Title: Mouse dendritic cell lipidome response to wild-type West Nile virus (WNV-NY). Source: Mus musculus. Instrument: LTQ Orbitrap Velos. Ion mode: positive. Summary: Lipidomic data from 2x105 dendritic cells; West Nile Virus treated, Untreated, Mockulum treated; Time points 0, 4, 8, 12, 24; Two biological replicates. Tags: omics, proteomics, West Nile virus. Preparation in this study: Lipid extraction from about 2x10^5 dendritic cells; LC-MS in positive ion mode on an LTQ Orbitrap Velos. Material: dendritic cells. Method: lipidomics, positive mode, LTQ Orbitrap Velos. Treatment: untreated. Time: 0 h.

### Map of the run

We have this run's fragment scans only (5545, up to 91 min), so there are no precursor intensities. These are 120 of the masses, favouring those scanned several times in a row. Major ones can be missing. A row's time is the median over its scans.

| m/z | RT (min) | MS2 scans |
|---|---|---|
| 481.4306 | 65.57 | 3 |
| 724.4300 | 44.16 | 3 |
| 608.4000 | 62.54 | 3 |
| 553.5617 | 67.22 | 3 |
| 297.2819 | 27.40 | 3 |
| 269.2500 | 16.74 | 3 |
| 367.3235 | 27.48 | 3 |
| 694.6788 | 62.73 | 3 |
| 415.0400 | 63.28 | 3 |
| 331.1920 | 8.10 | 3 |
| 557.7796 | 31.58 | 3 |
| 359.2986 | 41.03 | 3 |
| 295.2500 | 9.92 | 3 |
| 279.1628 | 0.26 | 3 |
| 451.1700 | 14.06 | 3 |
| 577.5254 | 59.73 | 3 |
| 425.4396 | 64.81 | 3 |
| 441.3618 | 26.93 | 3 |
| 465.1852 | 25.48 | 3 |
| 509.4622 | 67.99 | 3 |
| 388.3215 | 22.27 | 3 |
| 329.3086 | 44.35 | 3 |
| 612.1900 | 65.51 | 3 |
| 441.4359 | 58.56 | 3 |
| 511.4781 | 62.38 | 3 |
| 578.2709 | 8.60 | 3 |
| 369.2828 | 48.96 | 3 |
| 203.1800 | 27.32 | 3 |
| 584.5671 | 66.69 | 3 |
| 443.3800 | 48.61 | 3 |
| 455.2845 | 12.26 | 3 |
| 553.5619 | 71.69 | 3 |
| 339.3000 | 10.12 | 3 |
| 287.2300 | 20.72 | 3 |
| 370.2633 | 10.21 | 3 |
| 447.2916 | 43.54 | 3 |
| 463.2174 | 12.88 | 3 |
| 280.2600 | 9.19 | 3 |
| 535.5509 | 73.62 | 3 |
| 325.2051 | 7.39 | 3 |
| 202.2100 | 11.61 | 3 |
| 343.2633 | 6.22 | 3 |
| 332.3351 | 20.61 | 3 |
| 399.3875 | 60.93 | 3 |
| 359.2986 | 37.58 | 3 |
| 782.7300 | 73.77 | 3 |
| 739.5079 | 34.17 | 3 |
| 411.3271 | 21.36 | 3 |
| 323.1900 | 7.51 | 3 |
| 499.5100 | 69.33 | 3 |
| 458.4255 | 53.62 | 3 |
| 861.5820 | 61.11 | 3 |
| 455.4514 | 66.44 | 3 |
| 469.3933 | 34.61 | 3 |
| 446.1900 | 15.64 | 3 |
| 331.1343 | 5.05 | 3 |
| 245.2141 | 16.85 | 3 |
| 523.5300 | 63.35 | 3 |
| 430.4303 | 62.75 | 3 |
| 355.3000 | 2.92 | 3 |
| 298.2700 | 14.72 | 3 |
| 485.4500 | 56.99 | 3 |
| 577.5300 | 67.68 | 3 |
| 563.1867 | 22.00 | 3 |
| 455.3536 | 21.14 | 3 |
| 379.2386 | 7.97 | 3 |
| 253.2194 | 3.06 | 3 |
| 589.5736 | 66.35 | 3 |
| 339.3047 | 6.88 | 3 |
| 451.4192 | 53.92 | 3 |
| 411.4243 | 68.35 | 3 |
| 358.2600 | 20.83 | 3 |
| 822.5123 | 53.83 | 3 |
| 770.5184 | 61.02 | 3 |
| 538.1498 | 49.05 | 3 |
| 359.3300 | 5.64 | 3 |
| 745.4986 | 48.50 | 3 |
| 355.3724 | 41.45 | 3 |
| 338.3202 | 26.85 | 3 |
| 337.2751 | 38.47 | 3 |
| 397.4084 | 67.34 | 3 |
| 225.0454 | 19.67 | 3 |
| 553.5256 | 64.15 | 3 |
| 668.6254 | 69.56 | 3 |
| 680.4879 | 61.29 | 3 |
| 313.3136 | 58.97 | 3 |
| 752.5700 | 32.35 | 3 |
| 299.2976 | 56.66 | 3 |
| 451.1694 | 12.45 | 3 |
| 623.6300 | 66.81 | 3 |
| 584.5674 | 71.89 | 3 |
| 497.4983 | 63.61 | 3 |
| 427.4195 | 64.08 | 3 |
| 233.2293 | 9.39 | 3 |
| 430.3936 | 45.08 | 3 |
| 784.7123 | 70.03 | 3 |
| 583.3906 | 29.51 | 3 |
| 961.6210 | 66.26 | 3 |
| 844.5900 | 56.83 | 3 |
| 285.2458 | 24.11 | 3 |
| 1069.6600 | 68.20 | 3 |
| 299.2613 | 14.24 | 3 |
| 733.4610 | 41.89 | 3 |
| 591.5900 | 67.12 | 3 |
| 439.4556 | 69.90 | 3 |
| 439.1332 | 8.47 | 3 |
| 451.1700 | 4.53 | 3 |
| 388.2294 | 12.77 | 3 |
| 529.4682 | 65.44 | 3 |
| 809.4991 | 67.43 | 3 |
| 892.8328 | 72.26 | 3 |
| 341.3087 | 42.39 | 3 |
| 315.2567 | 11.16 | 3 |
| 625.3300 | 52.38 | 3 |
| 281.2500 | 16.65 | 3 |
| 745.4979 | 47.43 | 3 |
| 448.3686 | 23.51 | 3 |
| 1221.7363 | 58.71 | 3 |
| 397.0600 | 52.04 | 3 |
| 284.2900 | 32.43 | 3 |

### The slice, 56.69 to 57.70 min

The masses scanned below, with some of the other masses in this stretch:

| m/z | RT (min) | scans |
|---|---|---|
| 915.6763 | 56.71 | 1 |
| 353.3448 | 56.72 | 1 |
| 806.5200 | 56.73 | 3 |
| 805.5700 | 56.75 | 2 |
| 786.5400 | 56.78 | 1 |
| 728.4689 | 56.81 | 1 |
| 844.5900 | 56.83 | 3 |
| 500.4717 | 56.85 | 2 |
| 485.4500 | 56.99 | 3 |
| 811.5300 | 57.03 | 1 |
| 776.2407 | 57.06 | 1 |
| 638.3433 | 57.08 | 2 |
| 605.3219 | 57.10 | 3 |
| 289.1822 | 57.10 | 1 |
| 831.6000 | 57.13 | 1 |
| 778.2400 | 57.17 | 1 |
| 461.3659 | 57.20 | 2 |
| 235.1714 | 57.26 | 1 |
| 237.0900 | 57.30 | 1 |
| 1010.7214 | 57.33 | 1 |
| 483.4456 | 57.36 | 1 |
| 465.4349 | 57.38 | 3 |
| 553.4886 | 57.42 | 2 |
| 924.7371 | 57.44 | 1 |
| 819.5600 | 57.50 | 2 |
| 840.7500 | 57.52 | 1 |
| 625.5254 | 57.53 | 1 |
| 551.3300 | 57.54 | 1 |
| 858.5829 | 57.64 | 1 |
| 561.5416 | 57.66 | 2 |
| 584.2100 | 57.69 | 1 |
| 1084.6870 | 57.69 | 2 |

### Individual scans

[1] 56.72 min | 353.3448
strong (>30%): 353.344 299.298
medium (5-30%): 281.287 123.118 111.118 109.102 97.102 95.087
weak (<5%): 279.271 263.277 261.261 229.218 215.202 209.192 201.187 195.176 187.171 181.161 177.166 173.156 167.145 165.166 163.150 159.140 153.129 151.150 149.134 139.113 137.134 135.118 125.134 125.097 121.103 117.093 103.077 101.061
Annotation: Ion formula probably C23H45O2+. (p = 0.88).
Peak assignments:
  95.087: C7H11+
  97.102: C7H13+
  109.102: C8H13+
  111.118: C8H15+
  123.118: C9H15+
  137.134: C10H17+
  281.287: C19H37O+ loss of C4H8O
  299.298: C19H39O2+ loss of C4H6
  353.344: C23H45O2+ (precursor)

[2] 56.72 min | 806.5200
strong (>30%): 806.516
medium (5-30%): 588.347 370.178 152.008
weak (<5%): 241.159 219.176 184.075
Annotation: Tentatively CC(C)Cc1cc(Cn2c(=O)n(Cc3cc(CC(C)C)c(O)c(C(C)(C)C)c3)c(=O)n(Cc3cc(CC(C)C)c(O)c(C(C)(C)C)c3)c2=O)cc(C(C)(C)C)c1O or a related isomer (C48H69N3O6, [M+Na]+). (p = 0.51). Likely class: Benzene and substituted derivatives.
Peak assignments:
  152.008: C3H3N3NaO3+
  806.516: C48H69N3NaO6+ (precursor)

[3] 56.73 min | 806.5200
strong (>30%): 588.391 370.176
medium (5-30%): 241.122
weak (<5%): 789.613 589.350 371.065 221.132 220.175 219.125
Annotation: Ion C48H69N3NaO6+, likely [M+Na]+ of C48H69N3O6; structure open. (p = 0.75). Likely class: Benzene and substituted derivatives. A better scan would help confirm this.
Peak assignments:
  370.176: C18H25N3NaO4+

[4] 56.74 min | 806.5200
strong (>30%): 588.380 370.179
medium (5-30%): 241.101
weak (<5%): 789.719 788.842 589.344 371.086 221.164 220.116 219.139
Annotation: Ion C48H69N3NaO6+, likely [M+Na]+ of C48H69N3O6; structure open. (p = 0.74) Likely class: Benzene and substituted derivatives. A better scan would help confirm this.

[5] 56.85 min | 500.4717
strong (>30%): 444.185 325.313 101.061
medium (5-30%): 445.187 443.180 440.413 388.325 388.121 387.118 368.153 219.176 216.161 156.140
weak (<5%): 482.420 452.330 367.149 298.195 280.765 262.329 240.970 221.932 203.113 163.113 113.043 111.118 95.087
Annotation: Ion formula probably C30H62NO4+. (p = 0.51).
Peak assignments:
  95.087: C7H11+
  101.061: C5H9O2+
  156.140: C9H18NO+
  216.161: C11H22NO3+
  219.176: C15H23O+
  325.313: C21H41O2+ loss of C9H21NO2
  440.413: C27H54NO3+ loss of C3H8O

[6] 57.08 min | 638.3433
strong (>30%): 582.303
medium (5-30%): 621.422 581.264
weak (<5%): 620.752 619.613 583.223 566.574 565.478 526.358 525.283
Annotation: Ion formula probably C33H54NO7P2+. This ion alone may not settle the call. Much of the strong signal is not assigned to this ion.

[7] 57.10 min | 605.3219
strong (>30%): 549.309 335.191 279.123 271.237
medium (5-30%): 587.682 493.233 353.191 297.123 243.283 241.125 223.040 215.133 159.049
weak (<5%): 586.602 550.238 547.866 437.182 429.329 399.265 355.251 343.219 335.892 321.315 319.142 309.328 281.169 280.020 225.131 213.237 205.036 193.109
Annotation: Ion formula C33H51O6P2+; adduct and structure open. A better scan would help confirm this.

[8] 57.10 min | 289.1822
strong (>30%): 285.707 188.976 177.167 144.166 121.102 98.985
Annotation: Ion formula probably C18H25O3+. A better scan would help confirm this.

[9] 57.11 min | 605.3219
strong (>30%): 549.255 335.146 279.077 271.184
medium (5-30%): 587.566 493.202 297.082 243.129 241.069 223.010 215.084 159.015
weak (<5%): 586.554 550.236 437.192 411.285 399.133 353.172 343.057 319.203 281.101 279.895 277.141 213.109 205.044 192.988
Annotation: Ion formula C33H51O6P2+; adduct and structure open. A better scan would help confirm this.

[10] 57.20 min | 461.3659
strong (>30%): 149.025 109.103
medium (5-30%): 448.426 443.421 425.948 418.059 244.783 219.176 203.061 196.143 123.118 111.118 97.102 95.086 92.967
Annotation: Ion C29H49O4+, likely [M+H]+ of C29H48O4; structure open. (p = 0.83). Likely class: Benzene and substituted derivatives.
Candidates for C29H48O4 [M+H]+, with the chance of each:
  1-O-decyl 2-O-undecyl benzene-1,2-dicarboxylate, CCCCCCCCCCCOC(=O)c1ccccc1C(=O)OCCCCCCCCCC: 19%
  2-henicosoxycarbonylbenzoic acid, CCCCCCCCCCCCCCCCCCCCCOC(=O)c1ccccc1C(=O)O: 7%
  1-O-decyl 2-O-(9-methyldecyl) benzene-1,2-dicarboxylate, CCCCCCCCCCOC(=O)c1ccccc1C(=O)OCCCCCCCCC(C)C: 3%
  other: 71%
Peak assignments:
  95.086: C7H11+
  97.102: C7H13+
  109.103: C8H13+
  111.118: C8H15+
  123.118: C9H15+
  149.025: C8H5O3+
  219.176: C15H23O+

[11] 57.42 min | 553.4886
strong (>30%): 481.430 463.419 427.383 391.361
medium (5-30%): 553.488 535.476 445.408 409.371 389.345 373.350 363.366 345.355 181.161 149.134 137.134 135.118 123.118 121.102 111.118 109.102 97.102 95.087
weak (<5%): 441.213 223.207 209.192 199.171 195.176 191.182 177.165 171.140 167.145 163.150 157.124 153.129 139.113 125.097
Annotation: Ion formula probably C34H65O5+. (p = 0.60).
Peak assignments:
  95.087: C7H11+
  97.102: C7H13+
  109.102: C8H13+
  111.118: C8H15+
  121.102: C9H13+
  123.118: C9H15+
  135.118: C10H15+
  137.134: C10H17+
  139.113: C9H15O+
  149.134: C11H17+
  153.129: C10H17O+
  163.150: C12H19+
  181.161: C12H21O+
  345.355: C25H45+
  363.366: C25H47O+ loss of C9H18O4
  391.361: C26H47O2+ loss of C8H18O3
  409.371: C26H49O3+ loss of C8H16O2
  427.383: C26H51O4+ loss of C8H14O
  463.419: C30H55O3+ loss of C4H10O2
  481.430: C30H57O4+ loss of C4H8O
  535.476: C34H63O4+ loss of H2O
  553.488: C34H65O5+ (precursor)

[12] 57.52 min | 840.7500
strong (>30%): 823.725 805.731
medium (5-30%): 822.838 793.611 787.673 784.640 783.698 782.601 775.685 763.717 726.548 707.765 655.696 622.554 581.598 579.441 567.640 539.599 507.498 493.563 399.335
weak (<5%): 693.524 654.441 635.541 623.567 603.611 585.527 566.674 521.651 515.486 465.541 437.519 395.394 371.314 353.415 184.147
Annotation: Ion formula probably C54H98NO5+. A better scan would help confirm this. (p = 0.80).
Peak assignments:
  395.394: C26H51O2+
  399.335: C27H43O2+
  465.541: C33H69+
  507.498: C37H63+
  581.598: C38H77O3+
  585.527: C39H69O3+
  622.554: C38H72NO5+
  623.567: C39H75O5+
  783.698: C51H91O5+ loss of C3H7N
  823.725: C54H95O5+ loss of NH3

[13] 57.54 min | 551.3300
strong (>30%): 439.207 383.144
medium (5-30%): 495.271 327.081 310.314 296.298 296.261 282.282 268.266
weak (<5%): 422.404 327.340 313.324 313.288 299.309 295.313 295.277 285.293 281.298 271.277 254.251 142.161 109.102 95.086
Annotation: Tentatively bis(2,4-ditert-butylphenyl) phenyl phosphate, CC(C)(C)c1ccc(OP(=O)(Oc2ccccc2)Oc2ccc(C(C)(C)C)cc2C(C)(C)C)c(C(C)(C)C)c1 or a related isomer (C34H47O4P, [M+H]+). (p = 0.52). Likely class: Organic phosphoric acids and derivatives.
Candidates for C34H47O4P [M+H]+, with the chance of each:
  bis(2,4-ditert-butylphenyl) phenyl phosphate, CC(C)(C)c1ccc(OP(=O)(Oc2ccccc2)Oc2ccc(C(C)(C)C)cc2C(C)(C)C)c(C(C)(C)C)c1: 32%
  other: 68%
Peak assignments:
  327.081: C18H16O4P+
  383.144: C22H24O4P+ loss of C12H24
  439.207: C26H32O4P+ loss of C8H16
  495.271: C30H40O4P+ loss of C4H8

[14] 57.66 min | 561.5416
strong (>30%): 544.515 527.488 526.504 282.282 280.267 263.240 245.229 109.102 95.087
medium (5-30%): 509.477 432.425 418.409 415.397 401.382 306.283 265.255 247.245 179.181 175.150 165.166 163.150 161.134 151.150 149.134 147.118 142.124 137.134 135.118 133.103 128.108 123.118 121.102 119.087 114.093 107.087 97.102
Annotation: Ion C36H69N2O2+, likely [M+H]+ of C36H68N2O2; structure open. (p = 0.81).
Peak assignments:
  95.087: C7H11+
  97.102: C7H13+
  107.087: C8H11+
  109.102: C8H13+
  114.093: C6H12NO+
  119.087: C9H11+
  121.102: C9H13+
  123.118: C9H15+
  128.108: C7H14NO+
  133.103: C10H13+
  135.118: C10H15+
  137.134: C10H17+
  142.124: C8H16NO+
  147.118: C11H15+
  149.134: C11H17+
  151.150: C11H19+
  161.134: C12H17+
  163.150: C12H19+
  165.166: C12H21+
  175.150: C13H19+
  179.181: C13H23+
  245.229: C18H29+
  247.245: C18H31+
  263.240: C18H31O+
  265.255: C18H33O+
  280.267: C18H34NO+
  282.282: C18H36NO+
  306.283: C20H36NO+
  401.382: C28H49O+ loss of C8H20N2O
  415.397: C29H51O+ loss of C7H18N2O
  418.409: C28H52NO+ loss of C8H17NO
  432.425: C29H54NO+ loss of C7H15NO
  526.504: C36H64NO+ loss of H2O + NH3
  544.515: C36H66NO2+ loss of NH3

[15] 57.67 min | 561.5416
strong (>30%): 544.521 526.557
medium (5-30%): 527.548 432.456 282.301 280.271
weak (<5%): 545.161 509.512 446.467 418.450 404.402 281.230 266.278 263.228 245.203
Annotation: Ion C36H69N2O2+, likely [M+H]+ of C36H68N2O2; structure open. A better scan would help confirm this. (p = 0.75).
Peak assignments:
  432.456: C30H58N+ loss of C6H11NO2
  544.521: C36H66NO2+ loss of NH3

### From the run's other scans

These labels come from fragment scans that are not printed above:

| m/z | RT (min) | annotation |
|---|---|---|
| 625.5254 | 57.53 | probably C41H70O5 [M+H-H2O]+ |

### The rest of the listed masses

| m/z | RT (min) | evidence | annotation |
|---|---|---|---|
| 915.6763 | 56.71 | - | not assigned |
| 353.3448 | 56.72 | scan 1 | tentatively C23H45O2+ |
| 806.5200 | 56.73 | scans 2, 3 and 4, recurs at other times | tentatively CC(C)Cc1cc(Cn2c(=O)n(Cc3cc(CC(C)C)c(O)c(C(C)(C)C)c3)c(=O)n(Cc3cc(CC(C)C)c(O)c(C(C)(C)C)c3)c2=O)cc(C(C)(C)C)c1O or an isomer, C48H69N3O6 [M+Na]+, usually a lab contaminant (perhaps background, or a peak's tail) |
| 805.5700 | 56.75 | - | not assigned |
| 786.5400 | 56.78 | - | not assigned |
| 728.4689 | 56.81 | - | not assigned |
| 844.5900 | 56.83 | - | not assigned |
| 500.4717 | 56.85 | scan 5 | tentatively C30H62NO4+ |
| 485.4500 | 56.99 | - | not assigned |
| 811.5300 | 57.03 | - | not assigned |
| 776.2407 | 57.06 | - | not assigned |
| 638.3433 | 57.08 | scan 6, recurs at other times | tentatively C33H54NO7P2+ (the spectrum may be mixed) (perhaps background, or a peak's tail) |
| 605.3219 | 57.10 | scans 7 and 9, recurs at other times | probably C33H51O6P2+ (perhaps background, or a peak's tail) |
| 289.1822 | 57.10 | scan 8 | tentatively C18H25O3+ |
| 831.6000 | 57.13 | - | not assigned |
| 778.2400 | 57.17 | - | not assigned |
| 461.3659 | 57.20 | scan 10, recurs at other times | probably C29H48O4 [M+H]+ (perhaps background, or a peak's tail) |
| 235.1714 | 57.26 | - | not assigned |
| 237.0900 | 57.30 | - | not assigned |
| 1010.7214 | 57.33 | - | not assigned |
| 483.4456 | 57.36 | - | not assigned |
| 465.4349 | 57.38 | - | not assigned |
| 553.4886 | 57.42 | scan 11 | tentatively C34H65O5+ |
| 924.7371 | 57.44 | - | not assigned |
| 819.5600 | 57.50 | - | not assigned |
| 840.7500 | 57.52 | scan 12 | tentatively C54H98NO5+ |
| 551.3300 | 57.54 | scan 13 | tentatively bis(2,4-ditert-butylphenyl) phenyl phosphate or an isomer, C34H47O4P [M+H]+, usually a lab contaminant |
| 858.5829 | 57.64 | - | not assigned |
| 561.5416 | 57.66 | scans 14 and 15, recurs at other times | probably C36H68N2O2 [M+H]+ (perhaps background, or a peak's tail) |
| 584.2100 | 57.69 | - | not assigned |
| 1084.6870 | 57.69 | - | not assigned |